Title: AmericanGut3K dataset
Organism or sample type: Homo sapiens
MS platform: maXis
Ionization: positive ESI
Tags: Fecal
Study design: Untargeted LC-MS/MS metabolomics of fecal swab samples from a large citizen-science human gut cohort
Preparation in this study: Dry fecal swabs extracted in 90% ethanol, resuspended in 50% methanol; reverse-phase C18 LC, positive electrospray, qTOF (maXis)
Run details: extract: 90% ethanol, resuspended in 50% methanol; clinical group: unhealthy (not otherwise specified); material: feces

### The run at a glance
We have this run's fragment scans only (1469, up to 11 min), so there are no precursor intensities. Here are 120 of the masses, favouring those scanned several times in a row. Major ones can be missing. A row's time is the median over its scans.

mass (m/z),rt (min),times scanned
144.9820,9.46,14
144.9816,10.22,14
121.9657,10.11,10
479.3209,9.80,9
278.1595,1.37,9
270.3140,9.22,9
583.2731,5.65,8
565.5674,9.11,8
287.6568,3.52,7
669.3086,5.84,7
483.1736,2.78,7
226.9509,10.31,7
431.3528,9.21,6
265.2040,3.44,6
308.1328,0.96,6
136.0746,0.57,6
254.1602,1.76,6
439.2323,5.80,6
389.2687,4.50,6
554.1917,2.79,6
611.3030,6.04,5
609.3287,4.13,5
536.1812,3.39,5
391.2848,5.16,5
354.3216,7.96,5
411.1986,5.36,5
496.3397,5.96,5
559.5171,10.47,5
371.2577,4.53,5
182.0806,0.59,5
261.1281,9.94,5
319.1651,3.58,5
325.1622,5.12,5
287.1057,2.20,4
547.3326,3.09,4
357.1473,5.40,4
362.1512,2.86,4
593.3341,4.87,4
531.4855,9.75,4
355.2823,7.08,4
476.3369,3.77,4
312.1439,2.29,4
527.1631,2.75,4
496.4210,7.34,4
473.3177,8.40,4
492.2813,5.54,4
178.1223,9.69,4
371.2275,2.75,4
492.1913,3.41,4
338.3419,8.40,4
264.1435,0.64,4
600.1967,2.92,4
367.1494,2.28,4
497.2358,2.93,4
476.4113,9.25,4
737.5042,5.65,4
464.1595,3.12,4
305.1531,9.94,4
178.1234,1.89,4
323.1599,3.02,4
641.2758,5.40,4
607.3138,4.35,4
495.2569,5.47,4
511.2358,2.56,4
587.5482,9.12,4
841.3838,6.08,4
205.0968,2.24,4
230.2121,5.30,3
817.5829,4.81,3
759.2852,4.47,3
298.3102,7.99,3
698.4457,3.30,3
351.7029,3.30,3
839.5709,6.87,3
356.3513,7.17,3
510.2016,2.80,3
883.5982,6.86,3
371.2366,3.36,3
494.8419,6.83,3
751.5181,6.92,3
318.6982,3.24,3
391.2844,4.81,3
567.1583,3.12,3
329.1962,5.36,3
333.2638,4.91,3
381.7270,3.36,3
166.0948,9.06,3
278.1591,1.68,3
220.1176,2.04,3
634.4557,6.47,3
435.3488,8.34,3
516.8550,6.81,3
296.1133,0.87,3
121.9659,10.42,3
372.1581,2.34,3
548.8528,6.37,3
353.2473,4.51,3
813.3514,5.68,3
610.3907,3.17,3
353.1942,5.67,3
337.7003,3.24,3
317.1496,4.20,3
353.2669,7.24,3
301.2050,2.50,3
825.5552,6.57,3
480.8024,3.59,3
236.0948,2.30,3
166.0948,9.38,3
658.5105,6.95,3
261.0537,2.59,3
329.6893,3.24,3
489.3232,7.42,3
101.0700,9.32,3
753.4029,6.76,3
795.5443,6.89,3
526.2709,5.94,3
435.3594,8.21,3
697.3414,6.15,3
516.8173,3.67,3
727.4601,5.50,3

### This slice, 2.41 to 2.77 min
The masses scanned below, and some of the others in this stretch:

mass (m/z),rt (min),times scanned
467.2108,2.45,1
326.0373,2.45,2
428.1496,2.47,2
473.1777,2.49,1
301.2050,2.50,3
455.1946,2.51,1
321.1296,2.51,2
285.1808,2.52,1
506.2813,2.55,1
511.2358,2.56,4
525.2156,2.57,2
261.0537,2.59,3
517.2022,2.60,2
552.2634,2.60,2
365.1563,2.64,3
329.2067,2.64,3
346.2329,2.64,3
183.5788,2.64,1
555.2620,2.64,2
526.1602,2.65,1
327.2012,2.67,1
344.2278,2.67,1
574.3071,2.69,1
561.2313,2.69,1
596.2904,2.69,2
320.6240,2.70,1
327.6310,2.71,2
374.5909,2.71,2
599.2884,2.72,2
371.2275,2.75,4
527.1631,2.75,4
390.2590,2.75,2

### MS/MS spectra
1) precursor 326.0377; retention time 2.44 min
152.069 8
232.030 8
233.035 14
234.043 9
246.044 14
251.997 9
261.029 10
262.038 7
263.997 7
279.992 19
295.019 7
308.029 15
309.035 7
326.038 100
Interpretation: Best ion formula, uncertain: C11H12N5O3S2+.

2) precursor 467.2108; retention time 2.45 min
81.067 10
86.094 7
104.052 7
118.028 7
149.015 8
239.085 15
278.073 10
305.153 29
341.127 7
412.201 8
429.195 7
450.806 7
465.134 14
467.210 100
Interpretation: Best ion formula, uncertain: C18H36NaO12+. This scan alone may not settle the call.

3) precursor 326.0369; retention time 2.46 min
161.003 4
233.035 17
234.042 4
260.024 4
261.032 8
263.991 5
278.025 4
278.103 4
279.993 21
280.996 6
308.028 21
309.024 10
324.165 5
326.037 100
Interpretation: [M+H]+ of C11H11N5O3S2, probably Urothion, CSc1c(C(O)CO)sc2nc3nc(N)[nH]c(=O)c3nc12.

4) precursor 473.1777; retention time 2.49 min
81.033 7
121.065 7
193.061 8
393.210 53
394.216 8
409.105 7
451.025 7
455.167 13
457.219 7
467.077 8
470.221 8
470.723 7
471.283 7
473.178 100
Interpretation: Losses from the precursor: H2O to 455.167, HPO3 to 393.210. Formula: undetermined. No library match.

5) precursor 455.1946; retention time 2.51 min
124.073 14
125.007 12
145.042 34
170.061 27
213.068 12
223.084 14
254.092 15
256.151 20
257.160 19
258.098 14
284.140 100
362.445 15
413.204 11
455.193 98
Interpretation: Formula: undetermined. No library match.

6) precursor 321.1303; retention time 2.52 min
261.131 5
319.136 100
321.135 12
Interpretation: Best ion formula, uncertain: C15H22NaO6+. Another ion of the same compound would help confirm this. Some main peaks are unassigned, so the spectrum may be mixed.

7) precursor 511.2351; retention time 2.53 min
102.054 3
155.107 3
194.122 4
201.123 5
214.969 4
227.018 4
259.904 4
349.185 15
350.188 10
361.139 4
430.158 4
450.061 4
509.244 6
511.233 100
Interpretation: Best ion formula, uncertain: C20H40NaO13+. Another ion of the same compound would help confirm this.

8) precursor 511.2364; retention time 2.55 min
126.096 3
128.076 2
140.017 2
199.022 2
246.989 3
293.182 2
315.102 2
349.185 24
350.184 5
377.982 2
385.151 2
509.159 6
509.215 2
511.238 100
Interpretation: Likely formula C20H40O13 ([M+Na]+, ion C20H40NaO13+). Another ion of the same compound would help confirm this.
Annotated peaks:
- 349.185 = C16H29O8+
- 511.238 = precursor

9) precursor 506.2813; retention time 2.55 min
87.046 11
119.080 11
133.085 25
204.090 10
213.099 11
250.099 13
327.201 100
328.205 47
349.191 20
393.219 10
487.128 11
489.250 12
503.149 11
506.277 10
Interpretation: Appears at about the same time as scan 8, and together they fit one molecule, C20H40O13, as [M+Na]+ there and [M+NH4]+ here. The ion is then C20H44NO13+.
Ranked candidates for C20H40O13 [M+NH4]+:
- OCCOCCOCCOCCOCCOCCOCCOC1OC(CO)C(O)C(O)C1O (in silico) (16%)
- none of these (84%)
Annotated peaks:
- 133.085 = C6H13O3+
- 213.099 = C10H15NO4+•
- 250.099 = C17H14O2+•
- 327.201 = C14H31O8+
- 506.277 = precursor

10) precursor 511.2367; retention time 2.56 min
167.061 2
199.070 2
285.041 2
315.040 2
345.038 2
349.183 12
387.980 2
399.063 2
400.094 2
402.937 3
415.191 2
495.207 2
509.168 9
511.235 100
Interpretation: Best ion formula, uncertain: C20H40NaO13+. Another ion of the same compound would help confirm this.

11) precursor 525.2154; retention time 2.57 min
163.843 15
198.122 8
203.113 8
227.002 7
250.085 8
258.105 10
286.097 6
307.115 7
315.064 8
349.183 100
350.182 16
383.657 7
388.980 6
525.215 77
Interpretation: Best ion formula, uncertain: C20H38NaO14+. This scan alone may not settle the call.
Ranked candidates for C20H38O14 [M+Na]+:
- O=C(O)C1OC(OCCOCCOCCOCCOCCOCCOCCO)C(O)C(O)C1O (in silico) (10%)
- none of these (90%)
Annotated peaks:
- 349.183 = C14H30NaO8+
- 525.215 = precursor

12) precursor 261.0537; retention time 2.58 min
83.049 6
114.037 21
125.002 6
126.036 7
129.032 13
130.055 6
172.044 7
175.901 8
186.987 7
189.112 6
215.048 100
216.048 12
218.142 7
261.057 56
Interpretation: Losses from the precursor: CH2O2 to 215.048. Ranked ion formulas (unconfirmed): C9H13N2O5S+ 0.20. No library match.

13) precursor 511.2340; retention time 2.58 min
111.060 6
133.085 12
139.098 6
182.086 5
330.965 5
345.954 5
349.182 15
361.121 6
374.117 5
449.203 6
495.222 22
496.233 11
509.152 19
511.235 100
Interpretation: Losses from the precursor: C6H10O5 to 349.182. Formula: undetermined. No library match.

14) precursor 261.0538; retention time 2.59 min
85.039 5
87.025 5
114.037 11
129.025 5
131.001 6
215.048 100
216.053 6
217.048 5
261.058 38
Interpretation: Losses from the precursor: CH2O2 to 215.048. By mass alone: 85.039 C3H5N2O+. Ranked ion formulas (unconfirmed): C9H13N2O5S+ 0.26. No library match.

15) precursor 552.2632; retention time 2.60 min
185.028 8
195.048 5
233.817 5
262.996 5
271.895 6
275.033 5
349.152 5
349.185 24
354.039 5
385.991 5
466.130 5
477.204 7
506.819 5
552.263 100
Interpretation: Losses from the precursor: C8H13NO5 to 349.185. Formula: undetermined. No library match.

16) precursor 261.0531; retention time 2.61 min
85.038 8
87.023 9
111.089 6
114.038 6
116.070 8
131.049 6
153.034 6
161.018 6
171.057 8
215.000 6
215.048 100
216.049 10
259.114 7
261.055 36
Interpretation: Losses from the precursor: CH2O2 to 215.048. Ranked ion formulas (unconfirmed): C9H13N2O5S+ 0.53. The first would be C9H12N2O5S as [M+H]+. If C9H13N2O5S+: assigned ions: 215.048 C8H11N2O3S+, 215.000 C8H7O5S+, 171.057 C7H11N2OS+, 131.049 C9H7O+, 116.070 C5H10NO2+. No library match.

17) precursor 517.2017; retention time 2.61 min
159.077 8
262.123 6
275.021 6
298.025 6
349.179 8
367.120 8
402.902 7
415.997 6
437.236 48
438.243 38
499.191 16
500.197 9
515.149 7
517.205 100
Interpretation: Losses from the precursor: H2O to 499.191, HPO3 to 437.236. Formula: undetermined. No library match.

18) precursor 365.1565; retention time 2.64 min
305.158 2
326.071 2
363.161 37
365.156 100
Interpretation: Best ion formula, uncertain: C14H30KO8+. Another ion of the same compound would help confirm this.

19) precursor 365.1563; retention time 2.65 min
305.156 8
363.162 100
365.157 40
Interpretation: Best ion formula, uncertain: C14H30KO8+. Another ion of the same compound would help confirm this. Some main peaks are unassigned, so the spectrum may be mixed.

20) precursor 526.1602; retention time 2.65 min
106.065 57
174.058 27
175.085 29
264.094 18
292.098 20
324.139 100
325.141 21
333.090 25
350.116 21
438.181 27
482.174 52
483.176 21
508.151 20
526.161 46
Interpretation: Best ion formula, uncertain: C21H28N5O9S+.
Annotated peaks:
- 106.065 = C7H8N+
- 174.058 = C7H12NO2S+
- 175.085 = C8H9N5+•
- 264.094 = C7H14N5O6+
- 438.181 = C19H28N5O5S+ (C2O4 lost)
- 508.151 = C21H26N5O8S+ (H2O lost)
- 526.161 = precursor

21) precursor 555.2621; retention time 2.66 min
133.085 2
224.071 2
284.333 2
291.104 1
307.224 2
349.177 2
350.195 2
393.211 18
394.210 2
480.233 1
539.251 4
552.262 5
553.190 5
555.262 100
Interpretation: Likely formula C22H44O14 ([M+Na]+, ion C22H44NaO14+). Another ion of the same compound would help confirm this.
Annotated peaks:
- 133.085 = C6H13O3+
- 291.104 = C10H20NaO8+
- 393.211 = C18H33O9+
- 555.262 = precursor

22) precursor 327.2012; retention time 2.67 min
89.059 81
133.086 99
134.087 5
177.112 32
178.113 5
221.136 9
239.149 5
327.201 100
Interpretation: heptaethylene glycol, OCCOCCOCCOCCOCCOCCOCCO; C14H30O8, [M+H]+. No standard was run.
Ranked candidates for C14H30O8 [M+H]+:
- heptaethylene glycol, OCCOCCOCCOCCOCCOCCOCCO (96%)
- none of these (4%)
Annotated peaks:
- 89.059 = C4H9O2+ (*CCOCCO)
- 133.086 = C6H13O3+ (*CCOCCOCCO)
- 177.112 = C8H17O4+ (*CCOCCOCCOCCO)
- 239.149 = C10H23O6+ (*OCCOCCOCCOCCOCCO)
- 327.201 = precursor

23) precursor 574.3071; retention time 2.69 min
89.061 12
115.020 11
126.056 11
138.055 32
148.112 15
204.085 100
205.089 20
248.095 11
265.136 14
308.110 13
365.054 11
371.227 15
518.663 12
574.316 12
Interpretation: Best ion formula, uncertain: C24H48NO14+. Another ion of the same compound would help confirm this.
Annotated peaks:
- 138.055 = C7H8NO2+
- 148.112 = C10H14N+
- 204.085 = C8H14NO5+
- 371.227 = C16H35O9+

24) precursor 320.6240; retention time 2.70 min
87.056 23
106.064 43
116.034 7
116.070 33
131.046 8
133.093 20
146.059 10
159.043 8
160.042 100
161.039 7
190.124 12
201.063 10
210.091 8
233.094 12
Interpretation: By mass alone: 116.070 C5H10NO2+, 116.034 C4H6NO3+, 106.064 C7H8N+, 87.056 C3H7N2O+. Formula: undetermined. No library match.

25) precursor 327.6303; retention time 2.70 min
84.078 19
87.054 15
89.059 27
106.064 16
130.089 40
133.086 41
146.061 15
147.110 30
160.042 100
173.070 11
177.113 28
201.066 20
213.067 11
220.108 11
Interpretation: By mass alone: 106.064 C7H8N+, 89.059 C4H9O2+, 87.054 C3H7N2O+. Commonly read as 89.059 (polyethylene glycol unit), though other structures fit. Formula: undetermined. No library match.

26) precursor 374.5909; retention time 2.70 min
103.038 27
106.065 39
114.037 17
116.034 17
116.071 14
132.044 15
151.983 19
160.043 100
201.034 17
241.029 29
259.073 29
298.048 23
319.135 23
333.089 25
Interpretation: By mass alone: 116.034 C4H6NO3+, 106.065 C7H8N+, 103.038 C4H7O3+. Formula: undetermined. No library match.

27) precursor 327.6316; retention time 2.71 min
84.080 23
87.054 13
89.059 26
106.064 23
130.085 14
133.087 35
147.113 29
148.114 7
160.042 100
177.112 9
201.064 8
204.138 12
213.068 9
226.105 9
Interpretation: By mass alone: 89.059 C4H9O2+, 84.080 C5H10N+. Commonly read as 89.059 (polyethylene glycol unit), 84.080 (lysine or pipecolate immonium), though other structures fit. Formula: undetermined. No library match.

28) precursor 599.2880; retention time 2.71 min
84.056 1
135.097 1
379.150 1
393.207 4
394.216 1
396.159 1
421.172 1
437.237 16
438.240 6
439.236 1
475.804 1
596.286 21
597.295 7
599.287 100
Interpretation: Best ion formula, uncertain: C24H48NaO15+. Another ion of the same compound would help confirm this.

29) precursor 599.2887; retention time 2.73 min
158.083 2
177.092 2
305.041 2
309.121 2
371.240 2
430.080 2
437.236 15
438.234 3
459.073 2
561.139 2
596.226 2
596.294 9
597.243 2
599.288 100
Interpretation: Ion formula C24H48NaO15+; adduct and structure open. Another ion of the same compound would help confirm this.

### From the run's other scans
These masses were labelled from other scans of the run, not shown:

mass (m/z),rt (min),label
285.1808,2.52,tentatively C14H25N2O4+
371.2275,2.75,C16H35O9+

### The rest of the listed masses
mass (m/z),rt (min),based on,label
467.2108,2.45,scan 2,"tentatively C18H36NaO12+, in a PEG-type series, so probably a contaminant"
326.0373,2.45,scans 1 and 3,"likely Urothion, C11H11N5O3S2 [M+H]+"
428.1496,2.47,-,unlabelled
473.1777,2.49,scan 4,unlabelled
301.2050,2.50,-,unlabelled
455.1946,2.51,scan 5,unlabelled
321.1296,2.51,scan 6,"tentatively C15H22NaO6+ (the spectrum may be mixed), in a PEG-type series, so probably a contaminant"
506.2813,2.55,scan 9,probably C20H40O13 [M+NH4]+
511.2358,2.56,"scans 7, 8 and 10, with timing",probably [M+Na]+ of the molecule that gives 506.2813 (C20H40O13)
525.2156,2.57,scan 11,tentatively C20H38NaO14+
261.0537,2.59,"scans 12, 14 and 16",unlabelled
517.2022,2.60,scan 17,unlabelled
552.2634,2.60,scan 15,unlabelled
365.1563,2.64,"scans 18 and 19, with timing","probably [M+K]+ of the molecule that gives 327.2012 (heptaethylene glycol), usually a lab contaminant"
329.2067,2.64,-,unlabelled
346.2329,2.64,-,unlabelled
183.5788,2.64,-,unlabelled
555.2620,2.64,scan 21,"probably C22H44O14 [M+Na]+, in a PEG-type series, so probably a contaminant"
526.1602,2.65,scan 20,tentatively C21H28N5O9S+
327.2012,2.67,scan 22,"heptaethylene glycol, C14H30O8 [M+H]+, usually a lab contaminant"
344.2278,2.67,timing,"probably [M+NH4]+ of the molecule that gives 327.2012 (heptaethylene glycol), usually a lab contaminant"
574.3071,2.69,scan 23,tentatively C24H48NO14+
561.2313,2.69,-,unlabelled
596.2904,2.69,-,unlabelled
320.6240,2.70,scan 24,unlabelled
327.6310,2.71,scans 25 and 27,unlabelled
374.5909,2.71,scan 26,unlabelled
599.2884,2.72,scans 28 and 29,"tentatively C24H48NaO15+, in a PEG-type series, so probably a contaminant"
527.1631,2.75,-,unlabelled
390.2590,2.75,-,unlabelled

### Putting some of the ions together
- At 2.55 min, 2 masses probably come from one molecule, C20H40O13: 506.2813 [M+NH4]+ and 511.2358 [M+Na]+.
- At 2.67 min, 3 masses probably come from one molecule, heptaethylene glycol (C14H30O8), usually a lab contaminant: 327.2012 [M+H]+, 344.2278 [M+NH4]+ and 365.1563 [M+K]+.